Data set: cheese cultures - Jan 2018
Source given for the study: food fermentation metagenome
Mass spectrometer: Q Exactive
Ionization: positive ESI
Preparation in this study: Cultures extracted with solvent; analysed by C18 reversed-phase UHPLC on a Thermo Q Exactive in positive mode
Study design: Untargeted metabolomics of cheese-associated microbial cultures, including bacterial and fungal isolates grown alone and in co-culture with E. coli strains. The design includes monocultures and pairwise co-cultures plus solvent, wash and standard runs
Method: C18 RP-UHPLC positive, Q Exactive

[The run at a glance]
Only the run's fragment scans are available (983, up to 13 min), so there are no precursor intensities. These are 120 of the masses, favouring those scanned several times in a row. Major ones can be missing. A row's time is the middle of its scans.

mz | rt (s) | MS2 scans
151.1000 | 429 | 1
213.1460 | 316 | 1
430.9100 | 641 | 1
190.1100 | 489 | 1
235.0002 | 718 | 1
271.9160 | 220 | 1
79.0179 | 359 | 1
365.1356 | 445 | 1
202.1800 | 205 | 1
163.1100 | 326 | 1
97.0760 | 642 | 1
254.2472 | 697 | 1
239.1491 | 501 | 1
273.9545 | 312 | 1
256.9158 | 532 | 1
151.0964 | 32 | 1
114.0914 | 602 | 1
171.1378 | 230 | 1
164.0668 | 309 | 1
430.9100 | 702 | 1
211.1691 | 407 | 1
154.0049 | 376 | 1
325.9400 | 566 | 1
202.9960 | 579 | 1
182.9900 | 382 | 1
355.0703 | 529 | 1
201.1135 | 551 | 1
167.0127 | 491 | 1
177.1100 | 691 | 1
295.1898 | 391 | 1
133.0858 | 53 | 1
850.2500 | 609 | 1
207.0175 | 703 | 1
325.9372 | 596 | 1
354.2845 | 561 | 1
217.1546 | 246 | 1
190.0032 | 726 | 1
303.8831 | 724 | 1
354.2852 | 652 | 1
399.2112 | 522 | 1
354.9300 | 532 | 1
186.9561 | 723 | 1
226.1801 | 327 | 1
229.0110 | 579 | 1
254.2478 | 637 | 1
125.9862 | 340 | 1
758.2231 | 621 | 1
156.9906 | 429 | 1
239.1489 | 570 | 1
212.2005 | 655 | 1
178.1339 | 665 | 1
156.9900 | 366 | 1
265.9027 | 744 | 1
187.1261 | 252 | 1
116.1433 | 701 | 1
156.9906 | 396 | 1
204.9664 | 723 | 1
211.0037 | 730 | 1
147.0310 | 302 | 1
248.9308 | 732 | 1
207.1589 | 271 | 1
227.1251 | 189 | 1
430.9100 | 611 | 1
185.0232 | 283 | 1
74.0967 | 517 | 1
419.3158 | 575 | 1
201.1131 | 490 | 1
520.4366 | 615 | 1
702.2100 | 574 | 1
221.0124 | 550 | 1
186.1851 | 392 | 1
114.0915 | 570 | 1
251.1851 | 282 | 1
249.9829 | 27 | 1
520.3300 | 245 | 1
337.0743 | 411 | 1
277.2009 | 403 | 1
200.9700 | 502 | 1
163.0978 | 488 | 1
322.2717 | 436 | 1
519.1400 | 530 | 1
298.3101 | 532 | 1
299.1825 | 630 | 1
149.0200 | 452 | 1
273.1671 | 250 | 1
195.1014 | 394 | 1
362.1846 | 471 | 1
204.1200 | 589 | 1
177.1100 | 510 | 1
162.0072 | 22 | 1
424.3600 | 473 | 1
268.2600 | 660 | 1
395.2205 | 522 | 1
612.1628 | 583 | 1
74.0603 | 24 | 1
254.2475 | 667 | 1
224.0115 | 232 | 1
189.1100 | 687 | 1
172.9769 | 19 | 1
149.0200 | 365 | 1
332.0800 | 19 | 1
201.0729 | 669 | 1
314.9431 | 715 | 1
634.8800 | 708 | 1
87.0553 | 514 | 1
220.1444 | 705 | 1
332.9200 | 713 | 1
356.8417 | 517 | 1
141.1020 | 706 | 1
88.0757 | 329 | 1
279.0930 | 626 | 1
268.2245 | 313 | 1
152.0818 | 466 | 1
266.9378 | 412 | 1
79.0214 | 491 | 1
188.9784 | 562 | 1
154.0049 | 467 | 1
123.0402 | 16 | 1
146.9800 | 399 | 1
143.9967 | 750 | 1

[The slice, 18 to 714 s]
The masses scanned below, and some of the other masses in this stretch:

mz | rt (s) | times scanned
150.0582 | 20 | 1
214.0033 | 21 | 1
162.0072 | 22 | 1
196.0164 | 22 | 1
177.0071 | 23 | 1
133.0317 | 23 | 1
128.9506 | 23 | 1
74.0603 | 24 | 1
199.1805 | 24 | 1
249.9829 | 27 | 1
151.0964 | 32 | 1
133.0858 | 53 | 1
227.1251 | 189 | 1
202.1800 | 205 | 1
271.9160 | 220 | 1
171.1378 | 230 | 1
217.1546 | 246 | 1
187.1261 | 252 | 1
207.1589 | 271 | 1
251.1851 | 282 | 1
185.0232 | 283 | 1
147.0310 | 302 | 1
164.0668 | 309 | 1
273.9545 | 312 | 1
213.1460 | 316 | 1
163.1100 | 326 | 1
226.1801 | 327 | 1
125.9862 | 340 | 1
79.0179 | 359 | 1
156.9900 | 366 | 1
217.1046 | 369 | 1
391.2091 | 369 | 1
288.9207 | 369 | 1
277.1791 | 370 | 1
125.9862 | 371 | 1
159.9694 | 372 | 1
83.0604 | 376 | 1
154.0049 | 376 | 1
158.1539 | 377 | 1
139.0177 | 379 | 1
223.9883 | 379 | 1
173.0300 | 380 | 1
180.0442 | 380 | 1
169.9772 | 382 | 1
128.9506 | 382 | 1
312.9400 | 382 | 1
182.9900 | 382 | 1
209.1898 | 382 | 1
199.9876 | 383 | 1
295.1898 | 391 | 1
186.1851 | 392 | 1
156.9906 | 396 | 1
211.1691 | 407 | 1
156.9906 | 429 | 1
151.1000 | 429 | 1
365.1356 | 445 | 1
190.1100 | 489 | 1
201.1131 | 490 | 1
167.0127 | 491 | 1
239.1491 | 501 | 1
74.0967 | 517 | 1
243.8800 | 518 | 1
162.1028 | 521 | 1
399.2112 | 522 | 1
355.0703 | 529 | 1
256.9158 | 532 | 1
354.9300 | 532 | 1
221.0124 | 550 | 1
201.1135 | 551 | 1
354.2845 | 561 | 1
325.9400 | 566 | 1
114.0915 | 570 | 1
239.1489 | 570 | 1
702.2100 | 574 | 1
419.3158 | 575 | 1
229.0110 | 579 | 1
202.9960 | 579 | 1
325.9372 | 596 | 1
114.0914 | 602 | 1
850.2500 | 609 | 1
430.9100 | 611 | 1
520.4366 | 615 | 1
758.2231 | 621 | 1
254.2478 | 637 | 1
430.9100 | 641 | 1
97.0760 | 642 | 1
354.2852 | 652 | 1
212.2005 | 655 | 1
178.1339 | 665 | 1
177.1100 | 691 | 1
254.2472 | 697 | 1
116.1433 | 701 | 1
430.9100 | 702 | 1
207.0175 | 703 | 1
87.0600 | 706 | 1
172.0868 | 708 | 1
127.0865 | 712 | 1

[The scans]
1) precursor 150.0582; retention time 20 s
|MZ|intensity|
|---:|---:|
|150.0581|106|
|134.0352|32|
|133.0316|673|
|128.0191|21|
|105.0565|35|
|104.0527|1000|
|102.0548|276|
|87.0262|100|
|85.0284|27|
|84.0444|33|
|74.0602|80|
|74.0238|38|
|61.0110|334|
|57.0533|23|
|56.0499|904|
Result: Methionine, C5H11NO2S, [M+H]+, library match (level 2). SMILES CSCCC(N)C(=O)O. Class: Organic acids and derivatives / Carboxylic acids and derivatives.
Fragment ions: 150.0581 precursor | 133.0316 C5H9O2S+ (loss of NH3) | 104.0527 C4H10NS+ (loss of CH2O2) | 102.0548 C4H8NO2+ (loss of CH4S) | 87.0262 C4H7S+ (loss of CH5NO2) | 85.0284 C4H5O2+ | 84.0444 C4H6NO+ | 74.0602 C3H8NO+ (loss of C2H4OS) | 74.0238 C2H4NO2+ (loss of C3H8S) | 61.0110 C2H5S+ (loss of C3H7NO2) | 56.0499 C3H6N+ (loss of C2H6O2S)

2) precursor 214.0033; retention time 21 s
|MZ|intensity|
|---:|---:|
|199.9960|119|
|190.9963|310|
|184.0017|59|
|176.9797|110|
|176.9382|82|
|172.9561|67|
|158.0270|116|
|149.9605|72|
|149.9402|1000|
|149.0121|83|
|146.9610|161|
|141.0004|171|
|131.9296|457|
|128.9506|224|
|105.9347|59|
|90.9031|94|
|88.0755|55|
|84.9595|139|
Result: Likely inorganic or metal-containing ion.

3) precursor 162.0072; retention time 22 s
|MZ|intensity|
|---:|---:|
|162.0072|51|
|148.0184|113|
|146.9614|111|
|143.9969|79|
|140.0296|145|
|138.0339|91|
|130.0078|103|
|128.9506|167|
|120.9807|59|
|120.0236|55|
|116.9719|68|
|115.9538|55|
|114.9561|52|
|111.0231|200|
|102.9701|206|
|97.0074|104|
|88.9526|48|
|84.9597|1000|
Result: Likely inorganic or metal-containing ion.

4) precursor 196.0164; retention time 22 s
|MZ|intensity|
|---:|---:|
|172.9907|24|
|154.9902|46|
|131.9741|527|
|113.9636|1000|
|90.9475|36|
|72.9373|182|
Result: Likely inorganic or metal-containing ion.

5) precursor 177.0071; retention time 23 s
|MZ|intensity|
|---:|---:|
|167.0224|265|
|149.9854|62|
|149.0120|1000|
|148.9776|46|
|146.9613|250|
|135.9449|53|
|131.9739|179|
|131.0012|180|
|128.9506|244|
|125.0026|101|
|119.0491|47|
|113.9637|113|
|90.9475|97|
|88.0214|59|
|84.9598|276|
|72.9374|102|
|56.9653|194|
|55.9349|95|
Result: Probably not a sample metabolite as such: calcium adduct ion, CaC4H9O5+.

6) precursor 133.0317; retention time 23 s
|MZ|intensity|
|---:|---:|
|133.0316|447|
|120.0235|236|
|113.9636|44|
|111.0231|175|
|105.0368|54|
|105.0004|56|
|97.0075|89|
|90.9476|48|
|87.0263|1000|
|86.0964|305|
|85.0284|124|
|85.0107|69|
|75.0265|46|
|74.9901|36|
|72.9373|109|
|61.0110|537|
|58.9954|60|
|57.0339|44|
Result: Elutes with scan 1, and together they fit one molecule, C5H11NO2S, as [M+H]+ there and [M+H-NH3]+ here. Going by this scan only: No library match. No formula scored well. Neutral losses: CH2O2 to 87.0263, CH4S to 85.0284.

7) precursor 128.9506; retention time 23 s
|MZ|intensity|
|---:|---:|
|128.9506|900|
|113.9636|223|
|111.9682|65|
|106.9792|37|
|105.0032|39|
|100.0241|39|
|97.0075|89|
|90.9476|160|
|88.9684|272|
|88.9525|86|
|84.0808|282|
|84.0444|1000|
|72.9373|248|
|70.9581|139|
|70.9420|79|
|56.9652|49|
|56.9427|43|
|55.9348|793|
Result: Probably not a sample metabolite as such: iron adduct ion, FeC2H3NO2+. A better scan would help confirm this.

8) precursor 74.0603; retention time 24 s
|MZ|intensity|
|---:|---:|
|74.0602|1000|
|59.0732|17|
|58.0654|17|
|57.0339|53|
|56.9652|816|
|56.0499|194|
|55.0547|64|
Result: Likely formula C3H7NO ([M+H]+, ion C3H8NO+).

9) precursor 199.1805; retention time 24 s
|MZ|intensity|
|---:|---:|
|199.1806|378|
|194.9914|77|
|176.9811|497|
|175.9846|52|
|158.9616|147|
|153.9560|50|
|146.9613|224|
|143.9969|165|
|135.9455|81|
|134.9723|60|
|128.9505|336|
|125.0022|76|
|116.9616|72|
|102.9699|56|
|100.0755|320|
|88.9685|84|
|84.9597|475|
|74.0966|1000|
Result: Likely formula C11H22N2O ([M+H]+, ion C11H23N2O+). Much of the strong signal is not assigned to this ion.

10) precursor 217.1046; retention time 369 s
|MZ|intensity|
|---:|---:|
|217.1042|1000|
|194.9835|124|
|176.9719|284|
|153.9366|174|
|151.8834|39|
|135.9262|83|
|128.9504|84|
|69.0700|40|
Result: Likely inorganic or metal-containing ion.

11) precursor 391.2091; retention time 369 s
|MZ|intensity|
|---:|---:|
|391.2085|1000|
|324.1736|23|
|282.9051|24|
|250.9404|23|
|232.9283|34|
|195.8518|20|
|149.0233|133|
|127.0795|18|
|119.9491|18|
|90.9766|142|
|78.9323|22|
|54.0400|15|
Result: Best ion formula, uncertain: C20H32NaO6+. A better scan would help confirm this.

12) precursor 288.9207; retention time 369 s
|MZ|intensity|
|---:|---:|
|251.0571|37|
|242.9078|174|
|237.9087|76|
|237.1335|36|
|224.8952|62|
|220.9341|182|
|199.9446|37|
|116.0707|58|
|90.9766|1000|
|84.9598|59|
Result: Likely inorganic or metal-containing ion.

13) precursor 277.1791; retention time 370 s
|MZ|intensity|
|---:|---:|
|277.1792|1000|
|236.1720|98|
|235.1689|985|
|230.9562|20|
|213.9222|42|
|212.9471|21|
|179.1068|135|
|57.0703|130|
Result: Tentatively (2,6-ditert-butyl-4-formylphenyl) acetate, CC(=O)Oc1c(C(C)(C)C)cc(C=O)cc1C(C)(C)C or a related isomer (C17H24O3, [M+H]+).
Ranked candidates for C17H24O3 [M+H]+: (2,6-ditert-butyl-4-formylphenyl) acetate, CC(=O)Oc1c(C(C)(C)C)cc(C=O)cc1C(C)(C)C (21%) | (2,4-ditert-butyl-6-formylphenyl) acetate, CC(=O)Oc1c(C=O)cc(C(C)(C)C)cc1C(C)(C)C (5%) | (3,6-ditert-butyl-2-formylphenyl) acetate, CC(=O)Oc1c(C(C)(C)C)ccc(C(C)(C)C)c1C=O (3%) | CC(=O)OC=C1C=C(C(C)(C)C)C(=O)C(C(C)(C)C)=C1 (3%) | something else (68%)
Fragment ions: 277.1792 precursor | 235.1689 C15H23O2+ (loss of C2H2O) | 179.1068 C11H15O2+ (loss of C6H10O) | 57.0703 C4H9+

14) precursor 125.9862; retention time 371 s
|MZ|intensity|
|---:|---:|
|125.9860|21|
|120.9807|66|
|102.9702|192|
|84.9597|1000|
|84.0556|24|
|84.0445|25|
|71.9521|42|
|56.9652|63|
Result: Probably not a sample metabolite as such: calcium adduct ion, CaC3H4NO2+.

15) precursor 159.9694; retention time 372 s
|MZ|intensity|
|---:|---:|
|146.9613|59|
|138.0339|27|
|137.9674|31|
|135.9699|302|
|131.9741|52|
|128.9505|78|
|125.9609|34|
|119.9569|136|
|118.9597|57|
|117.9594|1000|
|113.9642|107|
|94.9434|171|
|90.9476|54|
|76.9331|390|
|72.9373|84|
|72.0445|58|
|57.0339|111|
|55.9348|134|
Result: Likely inorganic or metal-containing ion.

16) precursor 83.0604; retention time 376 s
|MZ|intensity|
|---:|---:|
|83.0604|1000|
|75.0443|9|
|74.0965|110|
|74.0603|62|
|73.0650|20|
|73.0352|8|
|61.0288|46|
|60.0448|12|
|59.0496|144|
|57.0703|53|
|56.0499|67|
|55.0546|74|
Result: Best ion formula, uncertain: C4H7N2+.

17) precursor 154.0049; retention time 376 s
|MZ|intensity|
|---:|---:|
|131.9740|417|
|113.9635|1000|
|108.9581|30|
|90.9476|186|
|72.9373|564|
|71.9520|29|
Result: Likely inorganic or metal-containing ion.

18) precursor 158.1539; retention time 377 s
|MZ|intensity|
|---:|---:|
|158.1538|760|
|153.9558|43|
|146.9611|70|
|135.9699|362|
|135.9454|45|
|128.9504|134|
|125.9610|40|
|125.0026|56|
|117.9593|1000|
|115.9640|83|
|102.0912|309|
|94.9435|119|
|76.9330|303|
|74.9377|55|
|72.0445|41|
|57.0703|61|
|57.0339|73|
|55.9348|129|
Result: Likely formula C9H19NO ([M+H]+, ion C9H20NO+). Much of the strong signal is not assigned to this ion.

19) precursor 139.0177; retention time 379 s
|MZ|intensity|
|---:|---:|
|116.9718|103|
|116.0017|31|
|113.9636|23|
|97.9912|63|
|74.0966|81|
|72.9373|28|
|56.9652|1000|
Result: Likely inorganic or metal-containing ion.

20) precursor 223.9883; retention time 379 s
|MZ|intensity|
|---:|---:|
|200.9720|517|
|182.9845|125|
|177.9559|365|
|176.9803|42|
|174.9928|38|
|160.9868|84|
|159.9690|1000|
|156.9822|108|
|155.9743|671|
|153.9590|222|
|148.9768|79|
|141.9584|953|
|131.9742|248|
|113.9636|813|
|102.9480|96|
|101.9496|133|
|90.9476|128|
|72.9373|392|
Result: Likely inorganic or metal-containing ion.

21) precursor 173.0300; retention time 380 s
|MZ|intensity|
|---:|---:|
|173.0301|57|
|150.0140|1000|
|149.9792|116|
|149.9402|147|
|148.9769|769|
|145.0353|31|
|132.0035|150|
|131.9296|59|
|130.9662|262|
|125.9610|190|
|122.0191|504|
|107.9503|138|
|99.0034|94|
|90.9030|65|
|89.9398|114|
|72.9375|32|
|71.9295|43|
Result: Likely inorganic or metal-containing ion.

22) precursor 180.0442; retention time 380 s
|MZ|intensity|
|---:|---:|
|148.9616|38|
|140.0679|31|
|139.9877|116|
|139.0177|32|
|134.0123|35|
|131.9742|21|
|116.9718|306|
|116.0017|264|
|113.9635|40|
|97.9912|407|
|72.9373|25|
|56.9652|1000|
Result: Probably not a sample metabolite as such: calcium adduct ion, CaC6H10N3O+.

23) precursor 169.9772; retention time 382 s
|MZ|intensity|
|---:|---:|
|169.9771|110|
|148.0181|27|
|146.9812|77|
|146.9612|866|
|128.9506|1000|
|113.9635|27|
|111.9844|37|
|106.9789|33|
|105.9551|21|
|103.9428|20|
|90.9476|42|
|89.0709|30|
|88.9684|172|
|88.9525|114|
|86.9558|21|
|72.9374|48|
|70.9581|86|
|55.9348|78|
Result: Likely inorganic or metal-containing ion.

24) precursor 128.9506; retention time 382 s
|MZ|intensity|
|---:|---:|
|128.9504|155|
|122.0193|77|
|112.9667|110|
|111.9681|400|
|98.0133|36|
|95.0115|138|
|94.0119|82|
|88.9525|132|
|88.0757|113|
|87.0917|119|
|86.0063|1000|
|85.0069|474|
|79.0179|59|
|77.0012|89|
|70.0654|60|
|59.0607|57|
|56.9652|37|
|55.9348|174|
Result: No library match. No formula scored well.

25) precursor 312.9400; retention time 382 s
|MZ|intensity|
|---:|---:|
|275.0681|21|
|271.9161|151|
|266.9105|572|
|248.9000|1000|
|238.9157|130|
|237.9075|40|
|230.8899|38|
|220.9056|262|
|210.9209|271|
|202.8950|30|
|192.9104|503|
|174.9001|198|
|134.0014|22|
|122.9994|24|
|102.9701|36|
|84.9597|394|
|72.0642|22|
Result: Likely inorganic or metal-containing ion.

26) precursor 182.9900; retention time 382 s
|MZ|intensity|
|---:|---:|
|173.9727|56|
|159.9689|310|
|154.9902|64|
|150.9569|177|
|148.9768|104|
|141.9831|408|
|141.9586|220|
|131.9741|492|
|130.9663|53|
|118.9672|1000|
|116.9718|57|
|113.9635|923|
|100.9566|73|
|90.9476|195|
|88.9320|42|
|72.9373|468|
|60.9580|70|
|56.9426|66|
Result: Likely inorganic or metal-containing ion.

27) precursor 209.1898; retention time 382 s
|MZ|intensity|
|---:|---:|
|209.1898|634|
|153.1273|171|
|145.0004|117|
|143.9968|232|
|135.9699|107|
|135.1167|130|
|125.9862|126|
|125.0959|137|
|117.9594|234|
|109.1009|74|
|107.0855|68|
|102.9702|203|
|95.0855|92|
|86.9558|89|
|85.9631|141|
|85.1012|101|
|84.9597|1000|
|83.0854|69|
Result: Best ion formula, uncertain: C14H25O+. Much of the strong signal is not assigned to this ion.

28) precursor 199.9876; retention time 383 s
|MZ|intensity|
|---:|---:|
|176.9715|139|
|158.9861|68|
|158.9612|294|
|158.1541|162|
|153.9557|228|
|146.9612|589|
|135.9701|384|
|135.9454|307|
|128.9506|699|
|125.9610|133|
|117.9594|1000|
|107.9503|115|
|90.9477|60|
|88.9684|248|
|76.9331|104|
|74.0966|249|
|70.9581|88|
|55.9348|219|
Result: Likely inorganic or metal-containing ion.

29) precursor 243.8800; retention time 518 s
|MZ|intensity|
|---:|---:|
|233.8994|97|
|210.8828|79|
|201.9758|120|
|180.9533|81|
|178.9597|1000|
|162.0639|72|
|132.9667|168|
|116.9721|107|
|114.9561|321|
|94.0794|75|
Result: Likely inorganic or metal-containing ion.

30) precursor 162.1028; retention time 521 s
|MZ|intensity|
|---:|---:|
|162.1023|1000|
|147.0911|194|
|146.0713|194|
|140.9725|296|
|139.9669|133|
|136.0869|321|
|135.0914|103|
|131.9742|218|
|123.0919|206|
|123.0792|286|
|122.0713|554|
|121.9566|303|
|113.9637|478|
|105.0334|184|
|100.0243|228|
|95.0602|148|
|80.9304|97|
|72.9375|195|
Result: Best ion formula, uncertain: C9H12N3+.

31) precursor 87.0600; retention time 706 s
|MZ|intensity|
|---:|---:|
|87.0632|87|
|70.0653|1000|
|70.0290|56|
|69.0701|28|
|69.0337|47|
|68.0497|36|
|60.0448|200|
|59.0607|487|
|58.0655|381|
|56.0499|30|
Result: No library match. No formula scored well.

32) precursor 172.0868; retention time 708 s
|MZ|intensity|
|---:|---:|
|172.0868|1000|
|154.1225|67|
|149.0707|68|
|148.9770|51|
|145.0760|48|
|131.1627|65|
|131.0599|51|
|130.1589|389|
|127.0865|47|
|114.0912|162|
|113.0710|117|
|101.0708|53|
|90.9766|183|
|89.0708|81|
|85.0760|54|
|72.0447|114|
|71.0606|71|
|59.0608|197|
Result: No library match. No formula scored well. Neutral losses: HCN to 145.0760.

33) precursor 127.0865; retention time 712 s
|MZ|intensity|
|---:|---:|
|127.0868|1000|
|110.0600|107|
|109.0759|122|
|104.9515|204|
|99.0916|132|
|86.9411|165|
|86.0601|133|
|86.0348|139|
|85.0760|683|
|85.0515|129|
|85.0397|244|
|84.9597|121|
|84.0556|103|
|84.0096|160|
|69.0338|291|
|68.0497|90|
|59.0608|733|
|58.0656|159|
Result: Tentatively 2,4-dimethyl-4,5-dihydro-1H-pyrimidin-6-one, CC1=NC(C)CC(=O)N1 (C6H10N2O, [M+H]+).
Ranked candidates for C6H10N2O [M+H]+: 2,4-dimethyl-4,5-dihydro-1H-pyrimidin-6-one, CC1=NC(C)CC(=O)N1 (61%) | 2-methyl-1,4,5,6-tetrahydro-1,3-diazepin-7-one, CC1=NCCCC(=O)N1 (4%) | something else (35%)
Fragment ions: 127.0868 precursor | 110.0600 C6H8NO+ (loss of NH3) | 109.0759 C6H9N2+ (loss of H2O) | 99.0916 C5H11N2+ (loss of CO) | 86.0601 C4H8NO+ (loss of C2H3N) | 85.0760 C4H9N2+ (loss of C2H2O) | 85.0397 C3H5N2O+ (loss of C3H6) | 69.0338 C4H5O+ (loss of C2H6N2) | 68.0497 C4H6N+ (loss of C2H5NO) | 59.0608 C2H7N2+ (loss of C4H4O) | 58.0656 C3H8N+ (loss of C3H3NO)

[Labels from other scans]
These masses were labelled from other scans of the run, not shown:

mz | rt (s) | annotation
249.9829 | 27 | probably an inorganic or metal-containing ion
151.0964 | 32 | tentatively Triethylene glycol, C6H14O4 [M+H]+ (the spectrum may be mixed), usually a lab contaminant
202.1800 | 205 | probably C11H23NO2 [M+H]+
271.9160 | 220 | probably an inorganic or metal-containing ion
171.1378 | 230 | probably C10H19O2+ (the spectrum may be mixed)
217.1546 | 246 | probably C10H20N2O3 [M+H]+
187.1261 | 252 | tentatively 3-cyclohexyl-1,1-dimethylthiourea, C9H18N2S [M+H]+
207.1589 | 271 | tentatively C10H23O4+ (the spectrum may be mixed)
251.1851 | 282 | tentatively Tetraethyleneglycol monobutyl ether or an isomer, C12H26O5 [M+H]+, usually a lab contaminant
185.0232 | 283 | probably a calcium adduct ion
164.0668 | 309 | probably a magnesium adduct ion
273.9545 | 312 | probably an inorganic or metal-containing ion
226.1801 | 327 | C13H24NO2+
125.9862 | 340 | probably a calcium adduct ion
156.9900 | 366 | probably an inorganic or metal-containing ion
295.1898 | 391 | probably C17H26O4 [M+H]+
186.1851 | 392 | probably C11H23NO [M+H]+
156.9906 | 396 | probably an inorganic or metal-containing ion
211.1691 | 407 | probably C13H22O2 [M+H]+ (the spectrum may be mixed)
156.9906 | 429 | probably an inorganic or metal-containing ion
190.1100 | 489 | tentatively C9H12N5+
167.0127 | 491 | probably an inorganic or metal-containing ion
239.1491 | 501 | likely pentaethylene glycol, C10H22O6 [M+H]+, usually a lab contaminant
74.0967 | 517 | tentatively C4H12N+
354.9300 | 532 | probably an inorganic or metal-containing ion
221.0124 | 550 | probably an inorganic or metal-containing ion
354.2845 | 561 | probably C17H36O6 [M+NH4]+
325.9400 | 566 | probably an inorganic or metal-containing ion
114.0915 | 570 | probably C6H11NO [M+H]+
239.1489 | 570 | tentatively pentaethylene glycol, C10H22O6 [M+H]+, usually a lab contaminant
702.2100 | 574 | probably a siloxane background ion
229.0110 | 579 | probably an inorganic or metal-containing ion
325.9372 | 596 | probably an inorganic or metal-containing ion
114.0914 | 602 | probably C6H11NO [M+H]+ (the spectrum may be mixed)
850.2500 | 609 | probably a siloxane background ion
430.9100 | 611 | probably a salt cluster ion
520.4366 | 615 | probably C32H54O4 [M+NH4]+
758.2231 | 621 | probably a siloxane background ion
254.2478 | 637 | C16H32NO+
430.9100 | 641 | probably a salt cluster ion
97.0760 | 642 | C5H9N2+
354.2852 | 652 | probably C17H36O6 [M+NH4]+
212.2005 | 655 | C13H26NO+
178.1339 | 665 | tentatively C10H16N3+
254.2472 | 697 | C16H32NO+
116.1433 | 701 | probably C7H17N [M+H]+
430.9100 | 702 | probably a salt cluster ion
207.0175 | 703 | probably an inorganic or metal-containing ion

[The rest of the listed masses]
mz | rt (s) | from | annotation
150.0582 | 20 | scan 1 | putatively Methionine, C5H11NO2S [M+H]+
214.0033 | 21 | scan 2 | probably an inorganic or metal-containing ion
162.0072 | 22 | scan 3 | probably an inorganic or metal-containing ion
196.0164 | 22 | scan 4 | probably an inorganic or metal-containing ion
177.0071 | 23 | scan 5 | probably a calcium adduct ion
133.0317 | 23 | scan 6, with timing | probably [M+H-NH3]+ of the molecule that gives 150.0582 (putatively Methionine)
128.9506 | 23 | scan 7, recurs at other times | probably an iron adduct ion (perhaps background, or a peak's tail)
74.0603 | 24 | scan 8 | probably C3H7NO [M+H]+
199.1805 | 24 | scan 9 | probably C11H22N2O [M+H]+ (the spectrum may be mixed)
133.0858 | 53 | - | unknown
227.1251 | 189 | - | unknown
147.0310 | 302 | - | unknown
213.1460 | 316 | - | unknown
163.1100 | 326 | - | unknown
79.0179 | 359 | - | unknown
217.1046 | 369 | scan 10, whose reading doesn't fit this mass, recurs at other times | unknown (perhaps background, or a peak's tail)
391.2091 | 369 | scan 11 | tentatively C20H32NaO6+
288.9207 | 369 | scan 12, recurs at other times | probably an inorganic or metal-containing ion (perhaps background, or a peak's tail)
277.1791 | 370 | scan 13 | tentatively (2,6-ditert-butyl-4-formylphenyl) acetate or an isomer, C17H24O3 [M+H]+, usually a lab contaminant
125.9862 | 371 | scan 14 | probably a calcium adduct ion
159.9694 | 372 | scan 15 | probably an inorganic or metal-containing ion
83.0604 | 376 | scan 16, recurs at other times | tentatively C4H7N2+ (perhaps background, or a peak's tail)
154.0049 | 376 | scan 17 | probably an inorganic or metal-containing ion
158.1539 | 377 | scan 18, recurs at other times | probably C9H19NO [M+H]+ (the spectrum may be mixed) (perhaps background, or a peak's tail)
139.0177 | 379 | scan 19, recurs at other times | probably an inorganic or metal-containing ion (perhaps background, or a peak's tail)
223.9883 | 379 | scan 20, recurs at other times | probably an inorganic or metal-containing ion (perhaps background, or a peak's tail)
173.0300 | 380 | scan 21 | probably an inorganic or metal-containing ion
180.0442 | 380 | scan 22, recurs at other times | probably a calcium adduct ion (perhaps background, or a peak's tail)
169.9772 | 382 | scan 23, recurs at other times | probably an inorganic or metal-containing ion (perhaps background, or a peak's tail)
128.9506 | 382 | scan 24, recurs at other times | unknown (perhaps background, or a peak's tail)
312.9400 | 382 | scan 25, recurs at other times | probably an inorganic or metal-containing ion (perhaps background, or a peak's tail)
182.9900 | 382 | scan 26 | probably an inorganic or metal-containing ion
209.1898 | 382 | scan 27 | tentatively C14H25O+ (the spectrum may be mixed)
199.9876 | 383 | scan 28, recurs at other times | probably an inorganic or metal-containing ion (perhaps background, or a peak's tail)
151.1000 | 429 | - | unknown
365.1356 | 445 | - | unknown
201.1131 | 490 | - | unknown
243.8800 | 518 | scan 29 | probably an inorganic or metal-containing ion
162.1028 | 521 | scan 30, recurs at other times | tentatively C9H12N3+ (perhaps background, or a peak's tail)
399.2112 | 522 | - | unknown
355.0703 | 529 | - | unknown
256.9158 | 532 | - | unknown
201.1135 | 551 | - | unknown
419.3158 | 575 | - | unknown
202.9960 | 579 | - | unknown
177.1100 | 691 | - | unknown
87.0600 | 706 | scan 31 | unknown
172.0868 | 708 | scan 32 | unknown
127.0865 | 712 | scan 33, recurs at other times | tentatively 2,4-dimethyl-4,5-dihydro-1H-pyrimidin-6-one, C6H10N2O [M+H]+ (perhaps background, or a peak's tail)

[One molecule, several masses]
- At 20 s, 2 masses probably come from one molecule, putatively Methionine (C5H11NO2S): 150.0582 [M+H]+ and 133.0317 [M+H-NH3]+.